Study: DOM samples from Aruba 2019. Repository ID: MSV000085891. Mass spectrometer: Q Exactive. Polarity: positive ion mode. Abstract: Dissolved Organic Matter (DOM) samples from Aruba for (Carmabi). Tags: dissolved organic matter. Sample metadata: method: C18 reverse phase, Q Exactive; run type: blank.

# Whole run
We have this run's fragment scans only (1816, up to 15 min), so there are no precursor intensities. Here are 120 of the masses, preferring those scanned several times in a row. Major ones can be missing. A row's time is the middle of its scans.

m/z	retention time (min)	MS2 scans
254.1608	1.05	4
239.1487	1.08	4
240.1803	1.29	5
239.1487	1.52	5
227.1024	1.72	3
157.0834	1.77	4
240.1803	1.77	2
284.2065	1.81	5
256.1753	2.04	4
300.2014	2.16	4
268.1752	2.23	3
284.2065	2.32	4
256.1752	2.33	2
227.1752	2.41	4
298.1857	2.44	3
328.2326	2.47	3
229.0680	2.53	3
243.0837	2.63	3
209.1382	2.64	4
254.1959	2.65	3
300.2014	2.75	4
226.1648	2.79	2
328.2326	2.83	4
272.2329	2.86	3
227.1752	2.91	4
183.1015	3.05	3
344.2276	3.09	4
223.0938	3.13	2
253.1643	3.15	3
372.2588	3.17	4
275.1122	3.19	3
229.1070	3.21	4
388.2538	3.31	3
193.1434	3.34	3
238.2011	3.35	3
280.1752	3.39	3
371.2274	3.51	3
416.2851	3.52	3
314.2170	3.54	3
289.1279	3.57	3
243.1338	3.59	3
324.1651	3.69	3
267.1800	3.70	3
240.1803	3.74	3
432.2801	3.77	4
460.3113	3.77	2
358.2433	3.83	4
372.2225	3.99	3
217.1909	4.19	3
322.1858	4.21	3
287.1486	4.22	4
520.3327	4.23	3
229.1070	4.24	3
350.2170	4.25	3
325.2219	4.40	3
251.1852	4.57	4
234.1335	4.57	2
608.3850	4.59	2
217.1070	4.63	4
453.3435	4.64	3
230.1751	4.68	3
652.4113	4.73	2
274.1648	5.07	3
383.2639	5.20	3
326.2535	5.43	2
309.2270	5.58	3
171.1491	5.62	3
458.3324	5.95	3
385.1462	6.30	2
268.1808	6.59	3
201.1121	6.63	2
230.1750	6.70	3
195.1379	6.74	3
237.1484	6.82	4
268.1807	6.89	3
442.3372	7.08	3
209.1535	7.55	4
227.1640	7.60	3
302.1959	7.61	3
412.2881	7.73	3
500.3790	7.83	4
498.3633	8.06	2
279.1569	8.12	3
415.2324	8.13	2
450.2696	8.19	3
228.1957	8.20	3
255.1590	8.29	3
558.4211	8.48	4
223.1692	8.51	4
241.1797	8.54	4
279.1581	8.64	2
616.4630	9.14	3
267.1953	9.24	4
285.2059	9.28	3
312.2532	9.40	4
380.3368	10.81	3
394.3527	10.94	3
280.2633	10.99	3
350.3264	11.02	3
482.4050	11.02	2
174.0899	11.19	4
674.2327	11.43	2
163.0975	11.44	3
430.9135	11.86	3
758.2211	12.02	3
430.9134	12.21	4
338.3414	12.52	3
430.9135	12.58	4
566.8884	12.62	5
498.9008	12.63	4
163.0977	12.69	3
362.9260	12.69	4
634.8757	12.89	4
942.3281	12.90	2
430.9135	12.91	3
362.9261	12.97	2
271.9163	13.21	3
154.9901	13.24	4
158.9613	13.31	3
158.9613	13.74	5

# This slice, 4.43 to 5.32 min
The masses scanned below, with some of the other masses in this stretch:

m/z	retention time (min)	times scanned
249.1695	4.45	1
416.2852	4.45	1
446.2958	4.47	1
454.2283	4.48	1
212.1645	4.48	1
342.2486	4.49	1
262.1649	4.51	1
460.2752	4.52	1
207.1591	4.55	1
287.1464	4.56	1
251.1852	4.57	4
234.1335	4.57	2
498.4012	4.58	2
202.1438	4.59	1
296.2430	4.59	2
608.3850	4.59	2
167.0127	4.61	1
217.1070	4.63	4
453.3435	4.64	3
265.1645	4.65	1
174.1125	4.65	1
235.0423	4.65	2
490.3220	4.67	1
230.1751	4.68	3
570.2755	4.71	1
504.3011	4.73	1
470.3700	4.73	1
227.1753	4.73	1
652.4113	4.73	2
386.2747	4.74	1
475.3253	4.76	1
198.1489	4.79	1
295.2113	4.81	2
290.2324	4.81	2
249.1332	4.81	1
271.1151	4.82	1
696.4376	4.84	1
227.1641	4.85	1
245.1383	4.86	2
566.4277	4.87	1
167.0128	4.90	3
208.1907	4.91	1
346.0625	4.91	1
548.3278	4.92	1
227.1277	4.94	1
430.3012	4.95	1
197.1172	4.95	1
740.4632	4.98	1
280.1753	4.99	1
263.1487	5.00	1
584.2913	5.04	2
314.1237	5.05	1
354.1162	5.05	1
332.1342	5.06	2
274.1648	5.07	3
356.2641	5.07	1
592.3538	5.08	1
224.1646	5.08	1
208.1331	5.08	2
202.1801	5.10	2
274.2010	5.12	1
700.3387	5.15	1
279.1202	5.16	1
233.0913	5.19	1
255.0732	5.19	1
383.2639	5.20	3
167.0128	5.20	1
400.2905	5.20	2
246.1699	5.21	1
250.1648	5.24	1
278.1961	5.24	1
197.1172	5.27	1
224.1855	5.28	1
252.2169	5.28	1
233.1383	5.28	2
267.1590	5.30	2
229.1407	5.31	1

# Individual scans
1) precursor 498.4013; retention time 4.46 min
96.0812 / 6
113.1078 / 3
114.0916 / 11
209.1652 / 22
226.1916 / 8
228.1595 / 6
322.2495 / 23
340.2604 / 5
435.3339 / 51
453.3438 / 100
Losses from the precursor: C2H7N to 453.3438. Small ions: 114.0916 C6H12NO+, 96.0812 C6H10N+. Formula: undetermined. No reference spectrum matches.

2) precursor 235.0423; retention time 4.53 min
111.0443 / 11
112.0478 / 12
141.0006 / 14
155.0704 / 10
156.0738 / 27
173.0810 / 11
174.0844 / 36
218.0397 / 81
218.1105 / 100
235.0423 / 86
Fragment formulas: 141.0006 C6H5O2S+, 111.0443 C6H7O2+. Ion C12H11O3S+, likely [M+H]+ of C12H10O3S; structure open.

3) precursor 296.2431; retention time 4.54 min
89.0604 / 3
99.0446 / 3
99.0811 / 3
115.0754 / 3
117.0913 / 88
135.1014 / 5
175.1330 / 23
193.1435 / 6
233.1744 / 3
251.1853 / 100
Losses from the precursor: C2H7N to 251.1853. Fragments: 251.1853 C12H27O5+, 193.1435 C9H21O4+, 117.0913 C6H13O2+. Tentatively CCOCC(C)OCC(C)OCC(C)OCC(C)O (C14H30O5, [M+NH4]+). (p = 0.62).
Structure candidates for C14H30O5 [M+NH4]+, most likely first: 62% CCOCC(C)OCC(C)OCC(C)OCC(C)O; 6% 2-[2-[2-(2-ethoxypropoxy)propoxy]propoxy]propan-1-ol, CCOC(C)COC(C)COC(C)COC(C)CO; 32% none of these

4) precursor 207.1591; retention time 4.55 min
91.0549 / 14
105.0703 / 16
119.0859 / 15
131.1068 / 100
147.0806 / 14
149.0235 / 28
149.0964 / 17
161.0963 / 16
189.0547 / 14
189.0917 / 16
Fragments: 131.1068 C7H15O2+, 105.0703 C8H9+. Ion C10H23O4+, likely [M+H]+ of C10H22O4; structure open. (p = 0.96) Class: Organooxygen compounds.

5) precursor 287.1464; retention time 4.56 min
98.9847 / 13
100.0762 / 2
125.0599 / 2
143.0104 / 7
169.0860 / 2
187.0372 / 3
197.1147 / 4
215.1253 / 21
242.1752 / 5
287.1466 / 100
Fragments: 215.1253 C9H20NaO4+, 197.1147 C9H18NaO3+. Best ion formula, uncertain: C12H24NaO6+. (p = 0.84).
Structure candidates for C12H24O6 [M+Na]+, most likely first: 7% 18-Crown-6, C1COCCOCCOCCOCCOCCO1; 3% CC(C)OCCOCCOCCOC(C)C(=O)O (in silico); 3% CC(O)COC(C)COC(C)COC(C)C(=O)O (in silico); 87% none of these

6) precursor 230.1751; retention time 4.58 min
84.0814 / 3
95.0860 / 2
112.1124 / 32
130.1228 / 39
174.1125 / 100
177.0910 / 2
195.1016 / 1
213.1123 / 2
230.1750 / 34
Losses from the precursor: C4H8 to 174.1125. Assigned product ions: 174.1125 C8H16NO3+, 130.1228 C7H16NO+, 112.1124 C7H14N+. [M+H]+ of C12H23NO3, probably Icaridin, CCC(C)OC(=O)N1CCCCC1CCO. (p = 0.81). Class: Piperidines.
Structure candidates for C12H23NO3 [M+H]+, most likely first: 81% Icaridin, CCC(C)OC(=O)N1CCCCC1CCO; 19% none of these

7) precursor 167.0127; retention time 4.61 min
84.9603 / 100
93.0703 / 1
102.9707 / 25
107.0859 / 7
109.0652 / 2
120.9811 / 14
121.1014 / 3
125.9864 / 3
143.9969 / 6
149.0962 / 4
Likely inorganic or metal-containing ion. (p = 0.80)

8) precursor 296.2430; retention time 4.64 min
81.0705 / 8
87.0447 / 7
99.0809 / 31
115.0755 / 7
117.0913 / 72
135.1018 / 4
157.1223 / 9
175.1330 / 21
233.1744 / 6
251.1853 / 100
Losses from the precursor: C2H7N to 251.1853. Peaks explained: 251.1853 C12H27O5+, 117.0913 C6H13O2+. Tentatively CCOCC(C)OCC(C)OCC(C)OCC(C)O (C14H30O5, [M+NH4]+). (p = 0.61). Class: Organooxygen compounds.
Structure candidates for C14H30O5 [M+NH4]+, most likely first: 61% CCOCC(C)OCC(C)OCC(C)OCC(C)O; 6% 2-[2-[2-(2-ethoxypropoxy)propoxy]propoxy]propan-1-ol, CCOC(C)COC(C)COC(C)COC(C)CO; 33% none of these

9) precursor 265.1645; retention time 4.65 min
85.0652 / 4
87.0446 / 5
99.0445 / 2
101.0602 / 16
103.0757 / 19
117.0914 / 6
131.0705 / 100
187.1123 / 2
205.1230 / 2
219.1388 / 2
Fragments: 131.0705 C6H11O3+, 117.0914 C6H13O2+, 103.0757 C5H11O2+, 101.0602 C5H9O2+, 87.0446 C4H7O2+. Ion C12H25O6+, likely [M+H]+ of C12H24O6; structure open. (p = 0.96).
Structure candidates for C12H24O6 [M+H]+, most likely first: 15% CC(O)COC(C)COC(C)COC(C)C(=O)O (in silico); 5% 2-[2-(2-hydroxypropoxy)propoxy]propyl 2-hydroxypropanoate, CC(O)COC(C)COC(C)COC(=O)C(C)O; 3% 18-Crown-6, C1COCCOCCOCCOCCOCCO1; 77% none of these

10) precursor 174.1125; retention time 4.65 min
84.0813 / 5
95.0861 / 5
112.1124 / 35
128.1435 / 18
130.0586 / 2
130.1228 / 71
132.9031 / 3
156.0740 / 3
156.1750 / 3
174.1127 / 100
Peaks explained: 130.1228 C7H16NO+, 112.1124 C7H14N+, 95.0861 C7H11+, 84.0813 C5H10N+. Composition C8H16NO3+; not identified further. Possibly formed in the source. (p = 1.00)

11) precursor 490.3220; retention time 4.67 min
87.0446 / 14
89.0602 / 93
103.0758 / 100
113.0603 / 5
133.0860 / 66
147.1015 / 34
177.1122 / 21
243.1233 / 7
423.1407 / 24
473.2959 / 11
Losses from the precursor: NH3 to 473.2959. Fragments: 103.0758 C5H11O2+, 89.0602 C4H9O2+. [M+NH4]+ of C21H44O11, probably COCCOCCOCCOCCOCCOCCOCCOCCOCCOCCO. (p = 0.75). Class: Organooxygen compounds.
Structure candidates for C21H44O11 [M+NH4]+, most likely first: 75% COCCOCCOCCOCCOCCOCCOCCOCCOCCOCCO; 25% none of these

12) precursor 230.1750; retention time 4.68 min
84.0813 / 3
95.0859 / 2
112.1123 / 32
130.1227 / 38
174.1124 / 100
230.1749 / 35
Losses from the precursor: C4H8 to 174.1124. Assigned ions: 174.1124 C8H16NO3+, 130.1227 C7H16NO+, 112.1123 C7H14N+. [M+H]+ of C12H23NO3, probably Icaridin, CCC(C)OC(=O)N1CCCCC1CCO. (p = 0.81). Class: Piperidines.
Structure candidates for C12H23NO3 [M+H]+, most likely first: 81% Icaridin, CCC(C)OC(=O)N1CCCCC1CCO; 19% none of these

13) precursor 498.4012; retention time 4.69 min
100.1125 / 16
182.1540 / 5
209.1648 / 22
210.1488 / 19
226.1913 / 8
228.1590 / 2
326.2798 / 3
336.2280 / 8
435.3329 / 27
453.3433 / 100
Losses from the precursor: C2H7N to 453.3433. Small ions: 100.1125 C6H14N+. Formula: undetermined. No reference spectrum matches.

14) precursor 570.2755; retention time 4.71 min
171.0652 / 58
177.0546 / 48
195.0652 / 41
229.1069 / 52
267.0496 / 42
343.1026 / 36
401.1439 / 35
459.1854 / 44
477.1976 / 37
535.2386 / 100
Losses from the precursor: H2O + NH3 to 535.2386. Formula: undetermined. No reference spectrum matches.

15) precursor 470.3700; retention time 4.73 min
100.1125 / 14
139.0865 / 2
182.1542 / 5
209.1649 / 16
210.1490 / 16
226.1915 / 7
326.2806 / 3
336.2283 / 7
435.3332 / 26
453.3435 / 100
Losses from the precursor: NH3 to 453.3435, H2O + NH3 to 435.3332. Tentatively O=C1CCCCC(=O)NCCCCCCNC(=O)CCCCC(=O)NCCCCCCN1 (C24H44N4O4, [M+NH4]+). (p = 0.68). Class: Lactams.
Structure candidates for C24H44N4O4 [M+NH4]+, most likely first: 68% O=C1CCCCC(=O)NCCCCCCNC(=O)CCCCC(=O)NCCCCCCN1; 32% none of these

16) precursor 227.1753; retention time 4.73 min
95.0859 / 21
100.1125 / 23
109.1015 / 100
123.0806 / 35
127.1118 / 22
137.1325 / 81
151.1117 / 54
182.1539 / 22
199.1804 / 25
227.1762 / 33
Losses from the precursor: CO to 199.1804, CH3NO to 182.1539. Fragments: 151.1117 C10H15O+, 137.1325 C10H17+, 109.1015 C8H13+. Ion C12H23N2O2+, likely [M+H]+ of C12H22N2O2; structure open. (p = 0.81)

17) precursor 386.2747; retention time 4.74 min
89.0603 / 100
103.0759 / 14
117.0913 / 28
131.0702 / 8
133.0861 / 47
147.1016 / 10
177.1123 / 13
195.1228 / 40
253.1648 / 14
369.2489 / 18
Fragment formulas: 133.0861 C6H13O3+, 89.0603 C4H9O2+. Ion C17H40NO8+, likely [M+NH4]+ of C17H36O8; structure open. (p = 0.98). Class: Organooxygen compounds.
Structure candidates for C17H36O8 [M+NH4]+, most likely first: 16% CC(CO)OCC(C)OCC(C)OCCOCCOCCOCCO (in silico); 84% none of these

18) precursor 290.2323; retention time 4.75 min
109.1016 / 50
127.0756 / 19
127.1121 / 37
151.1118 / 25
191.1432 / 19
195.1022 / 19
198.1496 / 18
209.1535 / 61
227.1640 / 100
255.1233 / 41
Peaks explained: 227.1640 C13H23O3+, 209.1535 C13H21O2+, 127.1121 C8H15O+, 109.1016 C8H13+. Best ion formula, uncertain: C15H32NO4+. (p = 0.53)

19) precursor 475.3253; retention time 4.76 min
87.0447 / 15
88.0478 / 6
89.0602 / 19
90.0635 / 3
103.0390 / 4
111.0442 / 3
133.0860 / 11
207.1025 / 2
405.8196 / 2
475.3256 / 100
Elutes with scan 15, and the two masses fit one molecule, C24H44N4O4, as [M+NH4]+ there and [M+Na]+ here. Tentatively O=C1CCCCC(=O)NCCCCCCNC(=O)CCCCC(=O)NCCCCCCN1 (C24H44N4O4, [M+Na]+). This ion alone may not settle the call. (p = 0.60)

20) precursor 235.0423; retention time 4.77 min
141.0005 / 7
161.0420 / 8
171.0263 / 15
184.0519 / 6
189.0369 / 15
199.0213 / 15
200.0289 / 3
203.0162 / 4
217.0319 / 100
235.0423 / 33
Fragment formulas: 217.0319 C12H9O2S+, 199.0213 C12H7OS+. Ion C12H11O3S+, likely [M+H]+ of C12H10O3S; structure open. (p = 0.86)

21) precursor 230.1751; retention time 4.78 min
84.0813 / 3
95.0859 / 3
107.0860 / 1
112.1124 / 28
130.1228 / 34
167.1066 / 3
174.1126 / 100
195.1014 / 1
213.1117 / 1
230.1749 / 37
Losses from the precursor: C4H8 to 174.1126. Fragment formulas: 174.1126 C8H16NO3+, 130.1228 C7H16NO+. [M+H]+ of C12H23NO3, probably Icaridin, CCC(C)OC(=O)N1CCCCC1CCO. (p = 0.81). Class: Piperidines.
Structure candidates for C12H23NO3 [M+H]+, most likely first: 81% Icaridin, CCC(C)OC(=O)N1CCCCC1CCO; 19% none of these

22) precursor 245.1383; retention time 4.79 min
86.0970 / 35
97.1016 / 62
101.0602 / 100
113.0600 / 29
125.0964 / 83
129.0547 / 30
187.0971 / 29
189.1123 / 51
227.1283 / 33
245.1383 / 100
Losses from the precursor: H2O to 227.1283. Small ions: 129.0547 C6H9O3+, 125.0964 C8H13O+, 101.0602 C5H9O2+, 97.1016 C7H13+, 86.0970 C5H12N+. Commonly read as 86.0970 (leucine or isoleucine immonium), though other structures fit. Formula: undetermined. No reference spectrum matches.

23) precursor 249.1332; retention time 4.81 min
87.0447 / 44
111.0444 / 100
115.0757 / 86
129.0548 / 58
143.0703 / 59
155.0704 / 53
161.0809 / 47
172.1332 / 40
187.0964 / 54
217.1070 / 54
Peaks explained: 143.0703 C7H11O3+, 129.0548 C6H9O3+, 115.0757 C6H11O2+, 111.0444 C6H7O2+. Ion C11H21O6+, likely [M+H]+ of C11H20O6; structure open. (p = 0.97).
Structure candidates for C11H20O6 [M+H]+, most likely first: 13% 6-O-[2-(2-hydroxyethoxy)ethyl] 1-O-methyl hexanedioate, COC(=O)CCCCC(=O)OCCOCCO (in silico); 4% O=C(O)CCCCCC(=O)OCCOCCO (in silico); 83% none of these

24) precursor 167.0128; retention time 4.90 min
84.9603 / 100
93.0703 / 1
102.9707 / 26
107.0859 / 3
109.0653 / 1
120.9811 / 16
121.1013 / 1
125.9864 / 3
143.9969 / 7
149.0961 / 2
Likely inorganic or metal-containing ion. (p = 0.80)

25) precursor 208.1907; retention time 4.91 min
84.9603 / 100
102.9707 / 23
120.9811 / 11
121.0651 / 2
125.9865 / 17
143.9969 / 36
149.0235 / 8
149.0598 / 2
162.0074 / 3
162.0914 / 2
Best ion formula, uncertain: C10H26NO3+. This spectrum alone may not be enough to confirm it. Some main peaks are unassigned, so the spectrum may be mixed.

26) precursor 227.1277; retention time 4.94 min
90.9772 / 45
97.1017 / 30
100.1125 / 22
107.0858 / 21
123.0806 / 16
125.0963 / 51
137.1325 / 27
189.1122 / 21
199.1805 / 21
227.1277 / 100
Ion C12H19O4+, likely [M+H]+ of C12H18O4; structure open. (p = 0.92).
Structure candidates for C12H18O4 [M+H]+, most likely first: 12% C#CCOC(=O)CCCCCCCC(=O)O (in silico); 88% none of these

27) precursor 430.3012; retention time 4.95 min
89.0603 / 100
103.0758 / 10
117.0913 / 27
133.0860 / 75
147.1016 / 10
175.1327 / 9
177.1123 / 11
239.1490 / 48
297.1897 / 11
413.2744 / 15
Ion C19H44NO9+, likely [M+NH4]+ of C19H40O9; structure open. (p = 0.95) Class: Organooxygen compounds.

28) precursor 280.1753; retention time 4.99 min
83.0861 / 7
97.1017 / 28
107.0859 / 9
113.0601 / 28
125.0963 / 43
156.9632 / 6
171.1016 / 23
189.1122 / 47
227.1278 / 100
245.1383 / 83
Ion C12H26NO6+, likely [M+NH4]+ of C12H22O6; structure open. (p = 0.98)

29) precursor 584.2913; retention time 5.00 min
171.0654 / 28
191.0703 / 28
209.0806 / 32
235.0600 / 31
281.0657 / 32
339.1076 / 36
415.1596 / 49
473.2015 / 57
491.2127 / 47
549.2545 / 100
Assigned ions: 549.2545 C25H41O13+, 473.2015 C22H33O11+. Ion C25H46NO14+, likely [M+NH4]+ of C25H42O14; structure open. (p = 0.93)

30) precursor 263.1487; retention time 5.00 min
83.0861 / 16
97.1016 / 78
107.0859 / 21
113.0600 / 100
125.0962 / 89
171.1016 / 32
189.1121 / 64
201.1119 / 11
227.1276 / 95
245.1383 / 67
Comes out with scan 28, and together they fit one molecule, C12H22O6, as [M+NH4]+ there and [M+H]+ here. So this ion is probably C12H23O6+.

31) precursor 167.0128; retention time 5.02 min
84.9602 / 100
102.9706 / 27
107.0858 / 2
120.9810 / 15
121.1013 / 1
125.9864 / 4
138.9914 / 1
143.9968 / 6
Likely inorganic or metal-containing ion. (p = 0.80)

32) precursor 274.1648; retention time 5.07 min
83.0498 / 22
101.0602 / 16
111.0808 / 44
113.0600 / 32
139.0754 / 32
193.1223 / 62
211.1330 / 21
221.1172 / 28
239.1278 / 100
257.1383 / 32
Assigned product ions: 257.1383 C13H21O5+, 239.1278 C13H19O4+, 193.1223 C12H17O2+, 139.0754 C8H11O2+, 113.0600 C6H9O2+, 111.0808 C7H11O+. Composition C13H24NO5+; not identified further. (p = 1.00)

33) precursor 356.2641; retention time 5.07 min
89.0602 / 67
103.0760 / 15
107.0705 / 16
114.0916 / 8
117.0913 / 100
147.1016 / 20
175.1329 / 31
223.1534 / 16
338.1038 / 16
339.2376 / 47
Fragment formulas: 339.2376 C16H35O7+, 175.1329 C9H19O3+, 117.0913 C6H13O2+, 89.0602 C4H9O2+. Ion C16H38NO7+, likely [M+NH4]+ of C16H34O7; structure open. (p = 0.99). Class: Organooxygen compounds.
Structure candidates for C16H34O7 [M+NH4]+, most likely first: 14% CC(CO)OCC(C)OCC(C)OCC(C)OCCOCCO (in silico); 11% CC(O)COC(C)COC(C)COC(C)COCCOCCO; 3% OCCCOCCCOCCCOCCCOCCOCCO (in silico); 72% none of these

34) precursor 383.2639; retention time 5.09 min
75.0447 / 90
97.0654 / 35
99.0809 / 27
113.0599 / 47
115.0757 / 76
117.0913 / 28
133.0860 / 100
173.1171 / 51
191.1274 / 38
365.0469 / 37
Fragment formulas: 133.0860 C6H13O3+, 115.0757 C6H11O2+, 75.0447 C3H7O2+. Ion C18H39O8+, likely [M+H]+ of C18H38O8; structure open. (p = 0.90)

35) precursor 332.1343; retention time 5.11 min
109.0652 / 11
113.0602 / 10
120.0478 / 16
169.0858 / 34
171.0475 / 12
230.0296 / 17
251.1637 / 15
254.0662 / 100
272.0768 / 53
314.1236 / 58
Fragment formulas: 314.1236 C14H20NO7+, 272.0768 C11H14NO7+, 254.0662 C11H12NO6+, 230.0296 C8H8NO7+, 169.0858 C9H13O3+, 109.0652 C7H9O+. Precursor ion composition C14H22NO8+; no structure assigned.

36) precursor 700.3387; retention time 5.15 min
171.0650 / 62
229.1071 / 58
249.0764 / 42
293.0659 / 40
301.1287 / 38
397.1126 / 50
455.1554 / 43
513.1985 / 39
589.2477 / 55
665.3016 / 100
Formula: undetermined. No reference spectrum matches.

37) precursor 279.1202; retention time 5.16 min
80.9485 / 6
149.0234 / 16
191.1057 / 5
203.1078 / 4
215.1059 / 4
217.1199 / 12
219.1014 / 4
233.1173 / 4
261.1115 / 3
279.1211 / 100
Peaks explained: 219.1014 C13H15O3+, 217.1199 C12H18NaO2+, 203.1078 C13H15O2+, 149.0234 C8H5O3+. Ion C13H20NaO5+, likely [M+Na]+ of C13H20O5; structure open. (p = 0.97)

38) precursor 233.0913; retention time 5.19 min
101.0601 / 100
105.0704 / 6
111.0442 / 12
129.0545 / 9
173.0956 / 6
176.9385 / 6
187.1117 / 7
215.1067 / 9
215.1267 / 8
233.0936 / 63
Small ions: 129.0545 C6H9O3+, 111.0442 C6H7O2+, 105.0704 C8H9+, 101.0601 C5H9O2+. Ranked ion formulas (unconfirmed): C12H13N2O3+ 0.18. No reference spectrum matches.

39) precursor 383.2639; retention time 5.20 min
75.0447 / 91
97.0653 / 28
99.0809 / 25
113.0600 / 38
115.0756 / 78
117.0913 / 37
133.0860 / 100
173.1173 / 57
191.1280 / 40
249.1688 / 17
Fragments: 133.0860 C6H13O3+, 115.0756 C6H11O2+, 75.0447 C3H7O2+. Ion C18H39O8+, likely [M+H]+ of C18H38O8; structure open. (p = 0.95) Class: Organooxygen compounds.

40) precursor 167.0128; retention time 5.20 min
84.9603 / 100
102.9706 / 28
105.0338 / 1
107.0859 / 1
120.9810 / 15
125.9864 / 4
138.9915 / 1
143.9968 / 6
Likely inorganic or metal-containing ion. (p = 0.80)

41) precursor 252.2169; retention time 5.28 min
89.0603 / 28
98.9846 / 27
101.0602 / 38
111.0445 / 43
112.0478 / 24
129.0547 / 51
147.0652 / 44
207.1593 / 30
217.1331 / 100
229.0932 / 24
Losses from the precursor: C2H7N to 207.1593. Formula: undetermined. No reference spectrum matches.

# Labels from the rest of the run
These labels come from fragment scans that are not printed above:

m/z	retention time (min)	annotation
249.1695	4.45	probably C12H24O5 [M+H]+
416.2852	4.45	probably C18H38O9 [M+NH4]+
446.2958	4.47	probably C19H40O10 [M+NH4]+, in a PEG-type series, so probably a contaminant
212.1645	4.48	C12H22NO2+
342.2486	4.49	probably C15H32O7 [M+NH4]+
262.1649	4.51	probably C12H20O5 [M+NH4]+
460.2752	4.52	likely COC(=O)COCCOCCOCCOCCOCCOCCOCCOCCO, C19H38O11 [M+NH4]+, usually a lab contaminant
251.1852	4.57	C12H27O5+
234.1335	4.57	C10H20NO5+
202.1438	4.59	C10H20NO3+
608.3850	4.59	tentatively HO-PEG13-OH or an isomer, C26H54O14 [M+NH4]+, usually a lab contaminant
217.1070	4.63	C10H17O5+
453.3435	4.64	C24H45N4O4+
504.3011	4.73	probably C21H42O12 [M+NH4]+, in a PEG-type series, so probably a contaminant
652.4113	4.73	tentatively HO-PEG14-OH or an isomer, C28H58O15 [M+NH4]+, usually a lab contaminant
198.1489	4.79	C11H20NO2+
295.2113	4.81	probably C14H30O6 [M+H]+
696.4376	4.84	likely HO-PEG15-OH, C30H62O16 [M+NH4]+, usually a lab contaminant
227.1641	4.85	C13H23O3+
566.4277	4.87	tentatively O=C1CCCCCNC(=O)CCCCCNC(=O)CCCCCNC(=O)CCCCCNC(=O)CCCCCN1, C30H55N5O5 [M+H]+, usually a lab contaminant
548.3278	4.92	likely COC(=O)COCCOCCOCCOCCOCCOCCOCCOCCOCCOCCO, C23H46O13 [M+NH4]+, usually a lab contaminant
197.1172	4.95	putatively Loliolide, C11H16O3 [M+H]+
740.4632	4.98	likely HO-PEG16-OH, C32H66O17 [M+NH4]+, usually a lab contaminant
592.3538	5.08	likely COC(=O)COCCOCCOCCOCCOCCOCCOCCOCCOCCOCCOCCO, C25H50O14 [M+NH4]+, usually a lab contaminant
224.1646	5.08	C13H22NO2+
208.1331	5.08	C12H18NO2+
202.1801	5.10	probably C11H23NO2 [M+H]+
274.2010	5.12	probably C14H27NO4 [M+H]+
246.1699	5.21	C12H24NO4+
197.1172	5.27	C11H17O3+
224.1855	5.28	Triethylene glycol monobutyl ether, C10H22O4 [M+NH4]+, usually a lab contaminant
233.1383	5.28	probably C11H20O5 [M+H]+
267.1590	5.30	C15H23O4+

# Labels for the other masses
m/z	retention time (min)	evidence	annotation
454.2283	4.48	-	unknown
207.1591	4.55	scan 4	probably C10H22O4 [M+H]+
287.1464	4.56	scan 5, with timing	probably [M+Na]+ of the molecule that gives 265.1645 (C12H24O6)
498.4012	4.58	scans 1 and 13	unknown
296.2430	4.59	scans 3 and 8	tentatively CCOCC(C)OCC(C)OCC(C)OCC(C)O, C14H30O5 [M+NH4]+, usually a lab contaminant
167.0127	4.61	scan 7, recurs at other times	probably an inorganic or metal-containing ion (perhaps background, or a peak's tail)
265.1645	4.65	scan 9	probably C12H24O6 [M+H]+
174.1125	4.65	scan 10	C8H16NO3+
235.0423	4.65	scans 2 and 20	probably C12H10O3S [M+H]+
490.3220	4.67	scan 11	likely COCCOCCOCCOCCOCCOCCOCCOCCOCCOCCO, C21H44O11 [M+NH4]+, usually a lab contaminant
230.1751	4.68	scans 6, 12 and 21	likely Icaridin, C12H23NO3 [M+H]+
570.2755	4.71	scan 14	unknown
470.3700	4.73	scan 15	tentatively O=C1CCCCC(=O)NCCCCCCNC(=O)CCCCC(=O)NCCCCCCN1, C24H44N4O4 [M+NH4]+, usually a lab contaminant
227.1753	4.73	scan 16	probably C12H22N2O2 [M+H]+
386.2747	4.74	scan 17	probably C17H36O8 [M+NH4]+
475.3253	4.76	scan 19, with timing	probably [M+Na]+ of the molecule that gives 470.3700 (tentatively O=C1CCCCC(=O)NCCCCCCNC(=O)CCCCC(=O)NCCCCCCN1), usually a lab contaminant
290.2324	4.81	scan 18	tentatively C15H32NO4+
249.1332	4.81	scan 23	probably C11H20O6 [M+H]+
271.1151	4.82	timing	probably [M+Na]+ of the molecule that gives 249.1332 (C11H20O6)
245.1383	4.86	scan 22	unknown
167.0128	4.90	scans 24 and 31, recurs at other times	probably an inorganic or metal-containing ion (perhaps background, or a peak's tail)
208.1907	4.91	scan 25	tentatively C10H26NO3+ (the spectrum may be mixed)
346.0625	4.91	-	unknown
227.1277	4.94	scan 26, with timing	probably [M+H-2H2O]+ of the molecule that gives 263.1487 (C12H22O6)
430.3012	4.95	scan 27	probably C19H40O9 [M+NH4]+
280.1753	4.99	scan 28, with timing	probably [M+NH4]+ of the molecule that gives 263.1487 (C12H22O6)
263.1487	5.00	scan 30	probably C12H22O6 [M+H]+
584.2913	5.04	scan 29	probably C25H42O14 [M+NH4]+
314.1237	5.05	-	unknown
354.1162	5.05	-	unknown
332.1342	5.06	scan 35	C14H22NO8+
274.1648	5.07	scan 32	C13H24NO5+
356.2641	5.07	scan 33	probably C16H34O7 [M+NH4]+
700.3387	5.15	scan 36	unknown
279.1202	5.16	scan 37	probably C13H20O5 [M+Na]+
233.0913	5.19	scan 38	unknown
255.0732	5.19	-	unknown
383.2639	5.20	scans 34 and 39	probably C18H38O8 [M+H]+
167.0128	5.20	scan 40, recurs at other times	probably an inorganic or metal-containing ion (perhaps background, or a peak's tail)
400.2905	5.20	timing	probably [M+NH4]+ of the molecule that gives 383.2639 (C18H38O8)
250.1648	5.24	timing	probably [M+NH4]+ of the molecule that gives 233.1383 (C11H20O5)
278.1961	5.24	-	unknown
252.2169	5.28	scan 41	unknown
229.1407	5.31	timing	probably [M+Na]+ of the molecule that gives 224.1855 (Triethylene glycol monobutyl ether), usually a lab contaminant

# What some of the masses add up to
- At 4.65 min, 2 masses probably come from one molecule, C12H24O6: 265.1645 [M+H]+ and 287.1464 [M+Na]+.
- At 4.73 min, 2 masses probably come from one molecule, tentatively O=C1CCCCC(=O)NCCCCCCNC(=O)CCCCC(=O)NCCCCCCN1 (C24H44N4O4), usually a lab contaminant: 470.3700 [M+NH4]+ and 475.3253 [M+Na]+.
- At 4.81 min, 2 masses probably come from one molecule, C11H20O6: 249.1332 [M+H]+ and 271.1151 [M+Na]+.
- At 5.00 min, 3 masses probably come from one molecule, C12H22O6: 263.1487 [M+H]+, 280.1753 [M+NH4]+ and 227.1277 [M+H-2H2O]+.
- At 5.20 min, 2 masses probably come from one molecule, C18H38O8: 383.2639 [M+H]+ and 400.2905 [M+NH4]+.
- At 5.28 min, 2 masses probably come from one molecule, Triethylene glycol monobutyl ether (C10H22O4), usually a lab contaminant: 224.1855 [M+NH4]+ and 229.1407 [M+Na]+.
- At 5.28 min, 2 masses probably come from one molecule, C11H20O5: 233.1383 [M+H]+ and 250.1648 [M+NH4]+.